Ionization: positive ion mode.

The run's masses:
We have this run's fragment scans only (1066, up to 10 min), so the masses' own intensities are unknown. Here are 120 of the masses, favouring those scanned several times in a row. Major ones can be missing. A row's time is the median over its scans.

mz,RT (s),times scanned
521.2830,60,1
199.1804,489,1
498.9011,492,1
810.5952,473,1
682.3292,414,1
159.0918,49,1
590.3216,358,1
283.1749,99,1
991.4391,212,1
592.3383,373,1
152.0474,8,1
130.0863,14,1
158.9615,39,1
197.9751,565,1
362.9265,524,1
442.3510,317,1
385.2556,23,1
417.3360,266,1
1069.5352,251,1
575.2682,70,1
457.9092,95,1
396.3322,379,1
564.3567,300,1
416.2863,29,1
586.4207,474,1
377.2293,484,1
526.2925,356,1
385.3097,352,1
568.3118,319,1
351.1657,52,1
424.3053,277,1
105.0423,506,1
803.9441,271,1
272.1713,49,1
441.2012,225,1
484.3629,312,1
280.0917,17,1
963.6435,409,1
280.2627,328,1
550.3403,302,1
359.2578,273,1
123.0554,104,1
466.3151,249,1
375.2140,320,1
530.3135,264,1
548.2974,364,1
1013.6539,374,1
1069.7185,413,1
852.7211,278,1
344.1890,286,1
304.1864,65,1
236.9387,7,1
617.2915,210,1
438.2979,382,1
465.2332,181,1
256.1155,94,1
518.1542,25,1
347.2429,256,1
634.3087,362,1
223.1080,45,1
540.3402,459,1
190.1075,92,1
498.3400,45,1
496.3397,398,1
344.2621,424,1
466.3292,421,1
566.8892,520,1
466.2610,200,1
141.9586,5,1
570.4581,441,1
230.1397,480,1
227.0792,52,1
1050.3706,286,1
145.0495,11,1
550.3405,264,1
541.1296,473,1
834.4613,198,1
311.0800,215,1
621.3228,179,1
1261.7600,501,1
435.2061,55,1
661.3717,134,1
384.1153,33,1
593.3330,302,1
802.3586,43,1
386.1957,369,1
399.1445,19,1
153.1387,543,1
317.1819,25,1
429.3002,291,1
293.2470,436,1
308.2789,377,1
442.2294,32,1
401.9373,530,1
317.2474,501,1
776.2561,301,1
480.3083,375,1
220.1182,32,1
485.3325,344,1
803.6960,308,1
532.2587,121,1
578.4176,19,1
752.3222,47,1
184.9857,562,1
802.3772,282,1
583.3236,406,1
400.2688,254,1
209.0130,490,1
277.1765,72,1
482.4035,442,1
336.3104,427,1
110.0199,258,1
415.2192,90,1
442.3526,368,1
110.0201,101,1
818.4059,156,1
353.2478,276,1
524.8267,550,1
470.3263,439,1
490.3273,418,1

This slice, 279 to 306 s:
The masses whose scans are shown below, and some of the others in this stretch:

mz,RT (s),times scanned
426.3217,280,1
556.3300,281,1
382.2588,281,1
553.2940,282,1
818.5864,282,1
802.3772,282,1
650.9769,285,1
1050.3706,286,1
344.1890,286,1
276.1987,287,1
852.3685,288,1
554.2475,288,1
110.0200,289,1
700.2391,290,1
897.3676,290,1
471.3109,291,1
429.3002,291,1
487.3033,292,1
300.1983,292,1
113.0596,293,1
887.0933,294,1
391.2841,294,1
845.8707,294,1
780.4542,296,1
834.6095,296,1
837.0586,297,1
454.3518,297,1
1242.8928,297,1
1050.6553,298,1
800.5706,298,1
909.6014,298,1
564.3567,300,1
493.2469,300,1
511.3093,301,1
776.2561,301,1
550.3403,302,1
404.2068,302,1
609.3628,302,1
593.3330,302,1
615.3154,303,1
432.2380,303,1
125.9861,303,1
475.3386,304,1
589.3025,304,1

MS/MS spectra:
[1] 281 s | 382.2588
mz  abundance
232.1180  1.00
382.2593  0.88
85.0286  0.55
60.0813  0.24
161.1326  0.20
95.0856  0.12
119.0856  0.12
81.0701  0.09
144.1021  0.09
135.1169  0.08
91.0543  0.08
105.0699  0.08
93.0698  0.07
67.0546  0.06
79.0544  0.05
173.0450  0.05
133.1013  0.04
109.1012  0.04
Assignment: acylcarnitine; CAR 14:3;O; C21H35NO5; [M+H]+. The places of the oxygens and of any double bond are not determined.
Annotated peaks: m/z 382.2593 C21H36NO5+ precursor | m/z 232.1180 C10H18NO5+ | m/z 173.0450 C7H9O5+ | m/z 161.1326 C12H17+ | m/z 144.1021 C7H14NO2+ | m/z 135.1169 C10H15+ | m/z 133.1013 C10H13+ | m/z 119.0856 C9H11+ | m/z 105.0699 C8H9+ | m/z 95.0856 C7H11+ | m/z 93.0698 C7H9+ | m/z 91.0543 C7H7+ | m/z 85.0286 C4H5O2+ | m/z 81.0701 C6H9+ | m/z 79.0544 C6H7+ | m/z 67.0546 C5H7+ | m/z 60.0813 C3H10N+

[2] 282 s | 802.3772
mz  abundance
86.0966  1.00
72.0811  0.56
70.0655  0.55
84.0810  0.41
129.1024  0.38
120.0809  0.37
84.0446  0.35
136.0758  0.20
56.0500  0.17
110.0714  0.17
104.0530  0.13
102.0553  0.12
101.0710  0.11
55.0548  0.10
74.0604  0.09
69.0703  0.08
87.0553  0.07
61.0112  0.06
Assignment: Low-mass fragments fit 136.0758 C8H10NO+, 129.1024 C6H13N2O+, 120.0809 C8H10N+, 110.0714 C5H8N3+, 102.0553 C4H8NO2+, 101.0710 C4H9N2O+, 87.0553 C3H7N2O+, 86.0966 C5H12N+, 84.0810 C5H10N+, 84.0446 C4H6NO+, 74.0604 C3H8NO+, 72.0811 C4H10N+, 70.0655 C4H8N+, 69.0703 C5H9+, 56.0500 C3H6N+, 55.0548 C4H7+. Often a marker: 136.0758 (tyrosine immonium), 120.0809 (phenylalanine immonium), 110.0714 (histidine immonium); isomers are possible. No formula scored well. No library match.

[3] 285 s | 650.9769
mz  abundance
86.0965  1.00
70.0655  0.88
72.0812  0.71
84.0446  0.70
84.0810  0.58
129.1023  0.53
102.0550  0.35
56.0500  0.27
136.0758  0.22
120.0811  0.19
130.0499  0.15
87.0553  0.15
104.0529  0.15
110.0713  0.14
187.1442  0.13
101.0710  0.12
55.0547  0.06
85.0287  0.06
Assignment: Low-mass fragments fit 136.0758 C8H10NO+, 130.0499 C5H8NO3+, 129.1023 C6H13N2O+, 120.0811 C8H10N+, 110.0713 C5H8N3+, 102.0550 C4H8NO2+, 101.0710 C4H9N2O+, 87.0553 C3H7N2O+, 86.0965 C5H12N+, 85.0287 C4H5O2+, 84.0810 C5H10N+, 84.0446 C4H6NO+, 72.0812 C4H10N+, 70.0655 C4H8N+, 56.0500 C3H6N+, 55.0547 C4H7+. Often a marker: 136.0758 (tyrosine immonium), 120.0811 (phenylalanine immonium), 86.0965 (leucine or isoleucine immonium); isomers are possible. No formula scored well. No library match.

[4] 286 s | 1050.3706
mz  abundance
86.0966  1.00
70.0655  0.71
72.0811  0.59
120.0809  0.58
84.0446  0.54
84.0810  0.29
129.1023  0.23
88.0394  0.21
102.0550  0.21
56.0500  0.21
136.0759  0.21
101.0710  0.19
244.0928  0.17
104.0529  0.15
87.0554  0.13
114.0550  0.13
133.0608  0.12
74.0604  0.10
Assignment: Low-mass fragments fit 136.0759 C8H10NO+, 129.1023 C6H13N2O+, 120.0809 C8H10N+, 114.0550 C5H8NO2+, 102.0550 C4H8NO2+, 101.0710 C4H9N2O+, 88.0394 C3H6NO2+, 87.0554 C3H7N2O+, 86.0966 C5H12N+, 84.0810 C5H10N+, 84.0446 C4H6NO+, 74.0604 C3H8NO+, 72.0811 C4H10N+, 70.0655 C4H8N+, 56.0500 C3H6N+. Often a marker: 136.0759 (tyrosine immonium), 120.0809 (phenylalanine immonium), 86.0966 (leucine or isoleucine immonium); isomers are possible. No formula scored well. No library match.

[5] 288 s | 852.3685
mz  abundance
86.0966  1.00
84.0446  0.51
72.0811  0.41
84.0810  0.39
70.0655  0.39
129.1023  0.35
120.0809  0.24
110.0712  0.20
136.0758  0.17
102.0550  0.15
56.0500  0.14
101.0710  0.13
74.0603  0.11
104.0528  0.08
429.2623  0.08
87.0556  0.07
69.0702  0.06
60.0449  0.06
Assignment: Low-mass fragments fit 136.0758 C8H10NO+, 129.1023 C6H13N2O+, 120.0809 C8H10N+, 110.0712 C5H8N3+, 102.0550 C4H8NO2+, 101.0710 C4H9N2O+, 87.0556 C3H7N2O+, 86.0966 C5H12N+, 84.0810 C5H10N+, 84.0446 C4H6NO+, 74.0603 C3H8NO+, 72.0811 C4H10N+, 70.0655 C4H8N+, 69.0702 C5H9+, 60.0449 C2H6NO+, 56.0500 C3H6N+. Often a marker: 136.0758 (tyrosine immonium), 120.0809 (phenylalanine immonium), 110.0712 (histidine immonium); isomers are possible. No formula scored well. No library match.

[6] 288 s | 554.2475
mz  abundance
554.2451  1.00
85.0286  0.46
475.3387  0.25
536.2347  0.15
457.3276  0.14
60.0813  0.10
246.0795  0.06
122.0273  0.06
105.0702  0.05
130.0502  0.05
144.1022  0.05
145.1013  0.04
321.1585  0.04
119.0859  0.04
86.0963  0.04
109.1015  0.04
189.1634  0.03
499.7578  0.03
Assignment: Low-mass fragments fit 145.1013 C11H13+, 144.1022 C7H14NO2+, 130.0502 C5H8NO3+, 119.0859 C9H11+, 109.1015 C8H13+, 105.0702 C8H9+, 86.0963 C5H12N+, 85.0286 C4H5O2+, 60.0813 C3H10N+. Often a marker: 85.0286 (the acylcarnitine marker); isomers are possible. No formula scored well. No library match.

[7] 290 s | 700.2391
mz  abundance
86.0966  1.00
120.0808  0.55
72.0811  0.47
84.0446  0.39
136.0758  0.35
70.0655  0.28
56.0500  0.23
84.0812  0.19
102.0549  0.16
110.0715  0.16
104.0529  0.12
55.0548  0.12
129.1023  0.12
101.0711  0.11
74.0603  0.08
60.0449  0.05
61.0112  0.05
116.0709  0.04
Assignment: Low-mass fragments fit 136.0758 C8H10NO+, 129.1023 C6H13N2O+, 120.0808 C8H10N+, 110.0715 C5H8N3+, 102.0549 C4H8NO2+, 101.0711 C4H9N2O+, 86.0966 C5H12N+, 84.0812 C5H10N+, 84.0446 C4H6NO+, 74.0603 C3H8NO+, 72.0811 C4H10N+, 70.0655 C4H8N+, 56.0500 C3H6N+, 55.0548 C4H7+. Often a marker: 136.0758 (tyrosine immonium), 120.0808 (phenylalanine immonium), 110.0715 (histidine immonium); isomers are possible. No formula scored well. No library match.

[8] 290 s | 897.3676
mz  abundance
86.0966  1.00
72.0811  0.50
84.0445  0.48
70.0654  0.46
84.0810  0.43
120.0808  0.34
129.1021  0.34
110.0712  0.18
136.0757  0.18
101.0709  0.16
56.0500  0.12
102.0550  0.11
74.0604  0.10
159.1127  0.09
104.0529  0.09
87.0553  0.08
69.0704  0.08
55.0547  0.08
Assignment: Low-mass fragments fit 159.1127 C7H15N2O2+, 136.0757 C8H10NO+, 129.1021 C6H13N2O+, 120.0808 C8H10N+, 110.0712 C5H8N3+, 102.0550 C4H8NO2+, 101.0709 C4H9N2O+, 87.0553 C3H7N2O+, 86.0966 C5H12N+, 84.0810 C5H10N+, 84.0445 C4H6NO+, 74.0604 C3H8NO+, 72.0811 C4H10N+, 70.0654 C4H8N+, 69.0704 C5H9+, 56.0500 C3H6N+, 55.0547 C4H7+. Often a marker: 136.0757 (tyrosine immonium), 120.0808 (phenylalanine immonium), 110.0712 (histidine immonium); isomers are possible. No formula scored well. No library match.

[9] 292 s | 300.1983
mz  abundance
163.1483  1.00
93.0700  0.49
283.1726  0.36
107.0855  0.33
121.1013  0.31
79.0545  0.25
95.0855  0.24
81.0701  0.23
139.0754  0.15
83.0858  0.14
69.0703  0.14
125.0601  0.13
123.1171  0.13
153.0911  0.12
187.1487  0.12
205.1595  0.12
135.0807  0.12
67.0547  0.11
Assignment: The ion is C16H30NO2S+.
Annotated peaks: m/z 283.1726 C16H27O2S+ (NH3 lost) | m/z 205.1595 C14H21O+ | m/z 187.1487 C14H19+ | m/z 163.1483 C12H19+ | m/z 153.0911 C9H13O2+ | m/z 139.0754 C8H11O2+ | m/z 135.0807 C9H11O+ | m/z 125.0601 C7H9O2+ | m/z 123.1171 C9H15+ | m/z 121.1013 C9H13+ | m/z 107.0855 C8H11+ | m/z 95.0855 C7H11+ | m/z 93.0700 C7H9+ | m/z 83.0858 C6H11+ | m/z 81.0701 C6H9+ | m/z 79.0545 C6H7+ | m/z 69.0703 C5H9+ | m/z 67.0547 C5H7+

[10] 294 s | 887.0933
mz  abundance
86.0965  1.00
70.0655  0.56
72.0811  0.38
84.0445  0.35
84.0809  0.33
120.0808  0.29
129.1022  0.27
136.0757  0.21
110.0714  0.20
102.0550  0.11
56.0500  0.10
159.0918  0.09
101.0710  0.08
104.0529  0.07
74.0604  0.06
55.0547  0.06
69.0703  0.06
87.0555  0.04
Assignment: Low-mass fragments fit 159.0918 C10H11N2+, 136.0757 C8H10NO+, 129.1022 C6H13N2O+, 120.0808 C8H10N+, 110.0714 C5H8N3+, 102.0550 C4H8NO2+, 101.0710 C4H9N2O+, 86.0965 C5H12N+, 84.0809 C5H10N+, 84.0445 C4H6NO+, 74.0604 C3H8NO+, 72.0811 C4H10N+, 70.0655 C4H8N+, 69.0703 C5H9+, 56.0500 C3H6N+, 55.0547 C4H7+. Often a marker: 136.0757 (tyrosine immonium), 120.0808 (phenylalanine immonium), 110.0714 (histidine immonium); isomers are possible. No formula scored well. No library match.

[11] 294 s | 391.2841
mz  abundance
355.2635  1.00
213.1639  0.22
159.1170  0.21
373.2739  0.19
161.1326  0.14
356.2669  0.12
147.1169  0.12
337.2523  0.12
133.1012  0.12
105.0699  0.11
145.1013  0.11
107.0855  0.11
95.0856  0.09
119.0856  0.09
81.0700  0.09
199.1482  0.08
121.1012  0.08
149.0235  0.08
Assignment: cholic acid, C24H40O5, [M+H-H2O]+, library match (level 2). SMILES CC(CCC(=O)O)C1CCC2C3C(O)CC4CC(O)CCC4(C)C3CC(O)C12C Could also be Muricholic acid (CC(CCC(=O)O)C1CCC2C3C(O)C(O)C4CC(O)CCC4(C)C3CCC12C). Class: Lipids and lipid-like molecules / Steroids and steroid derivatives.
Annotated peaks: m/z 373.2739 C24H37O3+ (H2O lost) | m/z 355.2635 C24H35O2+ (2 H2O lost) | m/z 337.2523 C24H33O+ (3 H2O lost) | m/z 213.1639 C16H21+ | m/z 199.1482 C15H19+ | m/z 161.1326 C12H17+ | m/z 159.1170 C12H15+ | m/z 149.0235 C8H5O3+ | m/z 147.1169 C11H15+ | m/z 145.1013 C11H13+ | m/z 133.1012 C10H13+ | m/z 121.1012 C9H13+ | m/z 119.0856 C9H11+ | m/z 107.0855 C8H11+ | m/z 105.0699 C8H9+ | m/z 95.0856 C7H11+ | m/z 81.0700 C6H9+

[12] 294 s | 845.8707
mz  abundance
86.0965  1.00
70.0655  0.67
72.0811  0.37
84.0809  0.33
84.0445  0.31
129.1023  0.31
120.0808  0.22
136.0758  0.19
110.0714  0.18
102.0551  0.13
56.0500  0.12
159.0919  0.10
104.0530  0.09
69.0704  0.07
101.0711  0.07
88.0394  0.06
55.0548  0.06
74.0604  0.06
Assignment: Low-mass fragments fit 159.0919 C10H11N2+, 136.0758 C8H10NO+, 129.1023 C6H13N2O+, 120.0808 C8H10N+, 110.0714 C5H8N3+, 102.0551 C4H8NO2+, 101.0711 C4H9N2O+, 88.0394 C3H6NO2+, 86.0965 C5H12N+, 84.0809 C5H10N+, 84.0445 C4H6NO+, 74.0604 C3H8NO+, 72.0811 C4H10N+, 70.0655 C4H8N+, 69.0704 C5H9+, 56.0500 C3H6N+, 55.0548 C4H7+. Often a marker: 136.0758 (tyrosine immonium), 120.0808 (phenylalanine immonium), 110.0714 (histidine immonium); isomers are possible. No formula scored well. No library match.

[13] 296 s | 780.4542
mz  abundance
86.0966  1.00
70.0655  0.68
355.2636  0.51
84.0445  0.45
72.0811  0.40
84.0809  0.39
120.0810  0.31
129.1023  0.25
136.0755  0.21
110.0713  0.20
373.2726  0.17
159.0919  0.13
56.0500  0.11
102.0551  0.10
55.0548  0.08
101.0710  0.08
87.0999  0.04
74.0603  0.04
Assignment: Low-mass fragments fit 159.0919 C10H11N2+, 136.0755 C8H10NO+, 129.1023 C6H13N2O+, 120.0810 C8H10N+, 110.0713 C5H8N3+, 102.0551 C4H8NO2+, 101.0710 C4H9N2O+, 86.0966 C5H12N+, 84.0809 C5H10N+, 84.0445 C4H6NO+, 72.0811 C4H10N+, 70.0655 C4H8N+, 56.0500 C3H6N+, 55.0548 C4H7+. Often a marker: 136.0755 (tyrosine immonium), 120.0810 (phenylalanine immonium), 110.0713 (histidine immonium); isomers are possible. No formula scored well. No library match.

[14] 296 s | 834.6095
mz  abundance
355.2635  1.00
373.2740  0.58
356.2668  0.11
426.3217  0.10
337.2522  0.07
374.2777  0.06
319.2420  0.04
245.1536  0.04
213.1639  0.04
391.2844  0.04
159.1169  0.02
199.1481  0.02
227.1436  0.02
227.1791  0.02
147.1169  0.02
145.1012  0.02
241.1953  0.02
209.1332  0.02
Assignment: The ion is C48H84NO10+.
Annotated peaks: m/z 426.3217 C24H44NO5+ | m/z 373.2740 C24H37O3+ | m/z 355.2635 C24H35O2+ | m/z 337.2522 C24H33O+ | m/z 319.2420 C24H31+

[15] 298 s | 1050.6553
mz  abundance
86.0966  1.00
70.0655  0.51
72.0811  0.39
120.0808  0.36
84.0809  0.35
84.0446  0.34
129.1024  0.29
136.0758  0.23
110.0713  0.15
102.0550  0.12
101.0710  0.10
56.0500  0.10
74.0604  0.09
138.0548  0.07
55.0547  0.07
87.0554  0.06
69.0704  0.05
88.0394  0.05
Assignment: Likely formula C30H44O7 ([2M+NH4]+, ion C60H92NO14+). Another ion of the same compound would help confirm this.
Annotated peaks: m/z 138.0548 C7H8NO2+ | m/z 136.0758 C8H10NO+ | m/z 120.0808 C8H10N+ | m/z 102.0550 C4H8NO2+ | m/z 88.0394 C3H6NO2+ | m/z 86.0966 C5H12N+ | m/z 84.0809 C5H10N+ | m/z 84.0446 C4H6NO+ | m/z 74.0604 C3H8NO+ | m/z 72.0811 C4H10N+ | m/z 70.0655 C4H8N+ | m/z 69.0704 C5H9+ | m/z 56.0500 C3H6N+ | m/z 55.0547 C4H7+

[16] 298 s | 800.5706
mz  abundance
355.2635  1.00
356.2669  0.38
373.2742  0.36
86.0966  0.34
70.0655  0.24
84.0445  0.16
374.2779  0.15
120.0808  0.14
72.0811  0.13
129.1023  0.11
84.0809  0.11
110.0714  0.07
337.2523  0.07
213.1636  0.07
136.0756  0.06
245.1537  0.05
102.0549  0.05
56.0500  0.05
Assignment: Low-mass fragments fit 136.0756 C8H10NO+, 129.1023 C6H13N2O+, 120.0808 C8H10N+, 110.0714 C5H8N3+, 102.0549 C4H8NO2+, 86.0966 C5H12N+, 84.0809 C5H10N+, 84.0445 C4H6NO+, 72.0811 C4H10N+, 70.0655 C4H8N+. Often a marker: 86.0966 (leucine or isoleucine immonium), 84.0445 (glutamate or glutamine fragment), 70.0655 (proline immonium); isomers are possible. No formula scored well. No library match.

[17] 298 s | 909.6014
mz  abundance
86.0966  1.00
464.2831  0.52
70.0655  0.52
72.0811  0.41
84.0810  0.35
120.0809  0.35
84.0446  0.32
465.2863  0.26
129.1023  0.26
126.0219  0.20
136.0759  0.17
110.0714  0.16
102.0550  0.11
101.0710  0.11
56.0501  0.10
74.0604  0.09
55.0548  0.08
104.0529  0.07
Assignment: Low-mass fragments fit 136.0759 C8H10NO+, 129.1023 C6H13N2O+, 120.0809 C8H10N+, 110.0714 C5H8N3+, 102.0550 C4H8NO2+, 101.0710 C4H9N2O+, 86.0966 C5H12N+, 84.0810 C5H10N+, 84.0446 C4H6NO+, 74.0604 C3H8NO+, 72.0811 C4H10N+, 70.0655 C4H8N+, 56.0501 C3H6N+, 55.0548 C4H7+. Often a marker: 136.0759 (tyrosine immonium), 120.0809 (phenylalanine immonium), 110.0714 (histidine immonium); isomers are possible. No formula scored well. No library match.

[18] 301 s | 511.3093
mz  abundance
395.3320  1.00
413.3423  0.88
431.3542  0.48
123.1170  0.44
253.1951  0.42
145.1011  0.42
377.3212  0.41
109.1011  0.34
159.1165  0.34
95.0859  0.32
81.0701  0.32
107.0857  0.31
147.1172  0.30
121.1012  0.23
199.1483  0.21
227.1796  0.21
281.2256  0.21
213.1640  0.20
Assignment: Likely formula C28H50O8S ([M+H-2H2O]+, ion C28H47O6S+). Class: Steroids and steroid derivatives.
Annotated peaks: m/z 413.3423 C28H45O2+ (H2O4S lost) | m/z 281.2256 C21H29+ | m/z 253.1951 C19H25+ | m/z 227.1796 C17H23+ | m/z 213.1640 C16H21+ | m/z 199.1483 C15H19+ | m/z 159.1165 C12H15+ | m/z 147.1172 C11H15+ | m/z 145.1011 C11H13+ | m/z 123.1170 C9H15+ | m/z 121.1012 C9H13+ | m/z 109.1011 C8H13+ | m/z 107.0857 C8H11+ | m/z 95.0859 C7H11+ | m/z 81.0701 C6H9+
Chance of each structure for C28H50O8S [M+H-2H2O]+: CC(CCC(C)C(C)(O)COS(=O)(=O)O)C1CCC2C3C(O)CC4CC(O)CCC4(C)C3CC(O)C12C (in silico) (0.11) | none of these (0.89)

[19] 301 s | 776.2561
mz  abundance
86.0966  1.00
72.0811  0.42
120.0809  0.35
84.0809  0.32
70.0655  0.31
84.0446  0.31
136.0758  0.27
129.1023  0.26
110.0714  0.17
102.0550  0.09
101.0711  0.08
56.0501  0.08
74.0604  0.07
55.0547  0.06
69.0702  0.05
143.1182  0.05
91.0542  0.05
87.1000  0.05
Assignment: Low-mass fragments fit 143.1182 C7H15N2O+, 136.0758 C8H10NO+, 129.1023 C6H13N2O+, 120.0809 C8H10N+, 110.0714 C5H8N3+, 102.0550 C4H8NO2+, 101.0711 C4H9N2O+, 86.0966 C5H12N+, 84.0809 C5H10N+, 84.0446 C4H6NO+, 74.0604 C3H8NO+, 72.0811 C4H10N+, 70.0655 C4H8N+, 69.0702 C5H9+, 56.0501 C3H6N+, 55.0547 C4H7+. Often a marker: 136.0758 (tyrosine immonium), 120.0809 (phenylalanine immonium), 110.0714 (histidine immonium); isomers are possible. No formula scored well. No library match.

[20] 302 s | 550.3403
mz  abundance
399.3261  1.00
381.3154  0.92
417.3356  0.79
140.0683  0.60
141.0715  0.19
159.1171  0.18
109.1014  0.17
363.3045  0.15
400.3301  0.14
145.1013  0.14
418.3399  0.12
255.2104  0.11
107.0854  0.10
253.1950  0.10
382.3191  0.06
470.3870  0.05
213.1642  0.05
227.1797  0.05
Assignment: The ion is C27H52NO8S+. A better scan would help confirm this.

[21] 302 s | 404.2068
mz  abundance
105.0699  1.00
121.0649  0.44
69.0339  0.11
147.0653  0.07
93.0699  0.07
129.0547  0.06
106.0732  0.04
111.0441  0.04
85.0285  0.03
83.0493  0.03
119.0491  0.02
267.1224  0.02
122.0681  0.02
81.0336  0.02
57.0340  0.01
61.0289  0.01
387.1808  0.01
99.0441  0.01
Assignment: Likely formula C22H26O6 ([M+NH4]+, ion C22H30NO6+).
Annotated peaks: m/z 147.0653 C6H11O4+ | m/z 129.0547 C6H9O3+ | m/z 121.0649 C8H9O+ | m/z 105.0699 C8H9+ | m/z 93.0699 C7H9+ | m/z 69.0339 C4H5O+
Chance of each structure for C22H26O6 [M+NH4]+: Cc1ccc(C2OC3COC(c4ccc(C)cc4)OC3C(C(O)CO)O2)cc1 (0.47) | Cc1ccc(C2OCC(C(O)C(O)C3COC(c4ccc(C)cc4)O3)O2)cc1 (0.09) | Cc1ccccc1C1OC2COC(c3ccccc3C)OC2C(C(O)CO)O1 (0.04) | Cc1ccc(C2OCC(C3OC(c4ccc(C)cc4)OC3C(O)CO)O2)cc1 (0.03) | none of these (0.37)

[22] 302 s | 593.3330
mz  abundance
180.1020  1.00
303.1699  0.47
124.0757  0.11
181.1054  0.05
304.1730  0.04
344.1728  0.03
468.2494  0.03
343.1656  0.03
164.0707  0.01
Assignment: [M+H]+ of C33H44N4O6, probably Urobilinogen, CCC1=C(C)C(Cc2[nH]c(Cc3[nH]c(CC4NC(=O)C(C)=C4CC)c(C)c3CCC(=O)O)c(CCC(=O)O)c2C)NC1=O. Class: Tetrapyrroles and derivatives.
Annotated peaks: m/z 303.1699 C17H23N2O3+ | m/z 180.1020 C10H14NO2+ | m/z 124.0757 C7H10NO+
Chance of each structure for C33H44N4O6 [M+H]+: Urobilinogen, CCC1=C(C)C(Cc2[nH]c(Cc3[nH]c(CC4NC(=O)C(C)=C4CC)c(C)c3CCC(=O)O)c(CCC(=O)O)c2C)NC1=O (0.70) | CCC1=C(C)C(Cc2[nH]c(Cc3[nH]c(CC4NC(=O)C(CC)=C4C)c(C)c3CCC(=O)O)c(CCC(=O)O)c2C)NC1=O (0.06) | none of these (0.24)

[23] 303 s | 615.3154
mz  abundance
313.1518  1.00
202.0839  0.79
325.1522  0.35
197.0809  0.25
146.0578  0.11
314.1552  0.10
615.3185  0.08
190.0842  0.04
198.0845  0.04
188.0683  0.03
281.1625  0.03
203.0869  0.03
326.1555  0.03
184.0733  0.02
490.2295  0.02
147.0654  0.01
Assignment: Elutes with scan 22, and together they fit one molecule, C33H44N4O6, as [M+H]+ there and [M+Na]+ here. [M+Na]+ of C33H44N4O6, probably Urobilinogen, CCC1=C(C)C(Cc2[nH]c(Cc3[nH]c(CC4NC(=O)C(C)=C4CC)c(C)c3CCC(=O)O)c(CCC(=O)O)c2C)NC1=O. Class: Tetrapyrroles and derivatives.
Annotated peaks: m/z 615.3185 C33H44N4NaO6+ precursor | m/z 202.0839 C10H13NNaO2+ | m/z 146.0578 C7H9NNaO+
Chance of each structure for C33H44N4O6 [M+Na]+: Urobilinogen, CCC1=C(C)C(Cc2[nH]c(Cc3[nH]c(CC4NC(=O)C(C)=C4CC)c(C)c3CCC(=O)O)c(CCC(=O)O)c2C)NC1=O (0.73) | CCC1=C(C)C(Cc2[nH]c(Cc3[nH]c(CC4NC(=O)C(CC)=C4C)c(C)c3CCC(=O)O)c(CCC(=O)O)c2C)NC1=O (0.08) | none of these (0.19)

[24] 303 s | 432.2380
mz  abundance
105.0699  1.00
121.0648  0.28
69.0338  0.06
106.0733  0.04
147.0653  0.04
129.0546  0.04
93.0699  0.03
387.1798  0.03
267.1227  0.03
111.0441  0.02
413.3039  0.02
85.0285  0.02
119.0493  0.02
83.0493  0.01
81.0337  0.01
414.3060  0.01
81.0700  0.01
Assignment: Tentative composition C24H34NO6+.
Annotated peaks: m/z 121.0648 C8H9O+ | m/z 105.0699 C8H9+ | m/z 69.0338 C4H5O+

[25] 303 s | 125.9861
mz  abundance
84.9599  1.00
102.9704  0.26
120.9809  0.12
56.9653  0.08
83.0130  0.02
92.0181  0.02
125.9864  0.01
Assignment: Probably not a sample metabolite as such: calcium adduct ion, CaC3H4NO2+.

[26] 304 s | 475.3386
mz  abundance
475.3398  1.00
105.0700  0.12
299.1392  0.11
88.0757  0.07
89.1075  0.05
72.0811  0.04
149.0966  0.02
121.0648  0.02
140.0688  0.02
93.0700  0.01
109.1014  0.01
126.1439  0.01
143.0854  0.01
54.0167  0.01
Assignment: The ion is C27H48NaO5+. Another ion of the same compound would help confirm this.

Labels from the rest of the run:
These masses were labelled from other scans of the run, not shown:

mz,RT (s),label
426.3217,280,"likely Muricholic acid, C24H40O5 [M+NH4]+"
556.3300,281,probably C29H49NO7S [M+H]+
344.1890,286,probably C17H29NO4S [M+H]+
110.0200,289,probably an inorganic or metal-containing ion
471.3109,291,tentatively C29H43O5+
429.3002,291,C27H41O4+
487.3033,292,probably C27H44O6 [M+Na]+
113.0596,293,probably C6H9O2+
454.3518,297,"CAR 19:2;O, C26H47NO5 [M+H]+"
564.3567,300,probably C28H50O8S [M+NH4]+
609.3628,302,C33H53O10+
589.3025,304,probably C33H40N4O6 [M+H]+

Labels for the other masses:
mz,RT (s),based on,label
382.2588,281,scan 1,"CAR 14:3;O, C21H35NO5 [M+H]+"
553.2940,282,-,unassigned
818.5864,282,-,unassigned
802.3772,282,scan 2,unassigned
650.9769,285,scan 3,unassigned
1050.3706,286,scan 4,unassigned
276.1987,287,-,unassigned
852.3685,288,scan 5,unassigned
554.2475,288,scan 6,unassigned
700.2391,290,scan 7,unassigned
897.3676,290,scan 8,unassigned
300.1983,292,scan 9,C16H30NO2S+
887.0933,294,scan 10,unassigned
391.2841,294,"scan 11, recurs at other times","putatively cholic acid or an isomer, C24H40O5 [M+H-H2O]+ (perhaps background, or a peak's tail)"
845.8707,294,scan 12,unassigned
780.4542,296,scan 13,unassigned
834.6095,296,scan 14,C48H84NO10+
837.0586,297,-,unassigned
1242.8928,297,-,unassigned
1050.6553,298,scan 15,probably C30H44O7 [2M+NH4]+
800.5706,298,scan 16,unassigned
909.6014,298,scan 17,unassigned
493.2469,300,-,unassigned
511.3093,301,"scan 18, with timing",probably [M+H-2H2O]+ of the molecule that gives 564.3567 (C28H50O8S)
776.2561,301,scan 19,unassigned
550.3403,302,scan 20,probably C27H52NO8S+
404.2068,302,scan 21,probably C22H26O6 [M+NH4]+
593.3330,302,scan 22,"likely Urobilinogen, C33H44N4O6 [M+H]+"
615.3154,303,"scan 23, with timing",probably [M+Na]+ of the molecule that gives 593.3330 (likely Urobilinogen)
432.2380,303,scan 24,tentatively C24H34NO6+
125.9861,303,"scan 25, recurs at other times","probably a calcium adduct ion (perhaps background, or a peak's tail)"
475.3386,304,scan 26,probably C27H48NaO5+

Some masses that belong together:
- At 300 s, 2 masses probably come from one molecule, C28H50O8S: 564.3567 [M+NH4]+ and 511.3093 [M+H-2H2O]+.
- At 302 s, 2 masses probably come from one molecule, likely Urobilinogen (C33H44N4O6): 593.3330 [M+H]+ and 615.3154 [M+Na]+.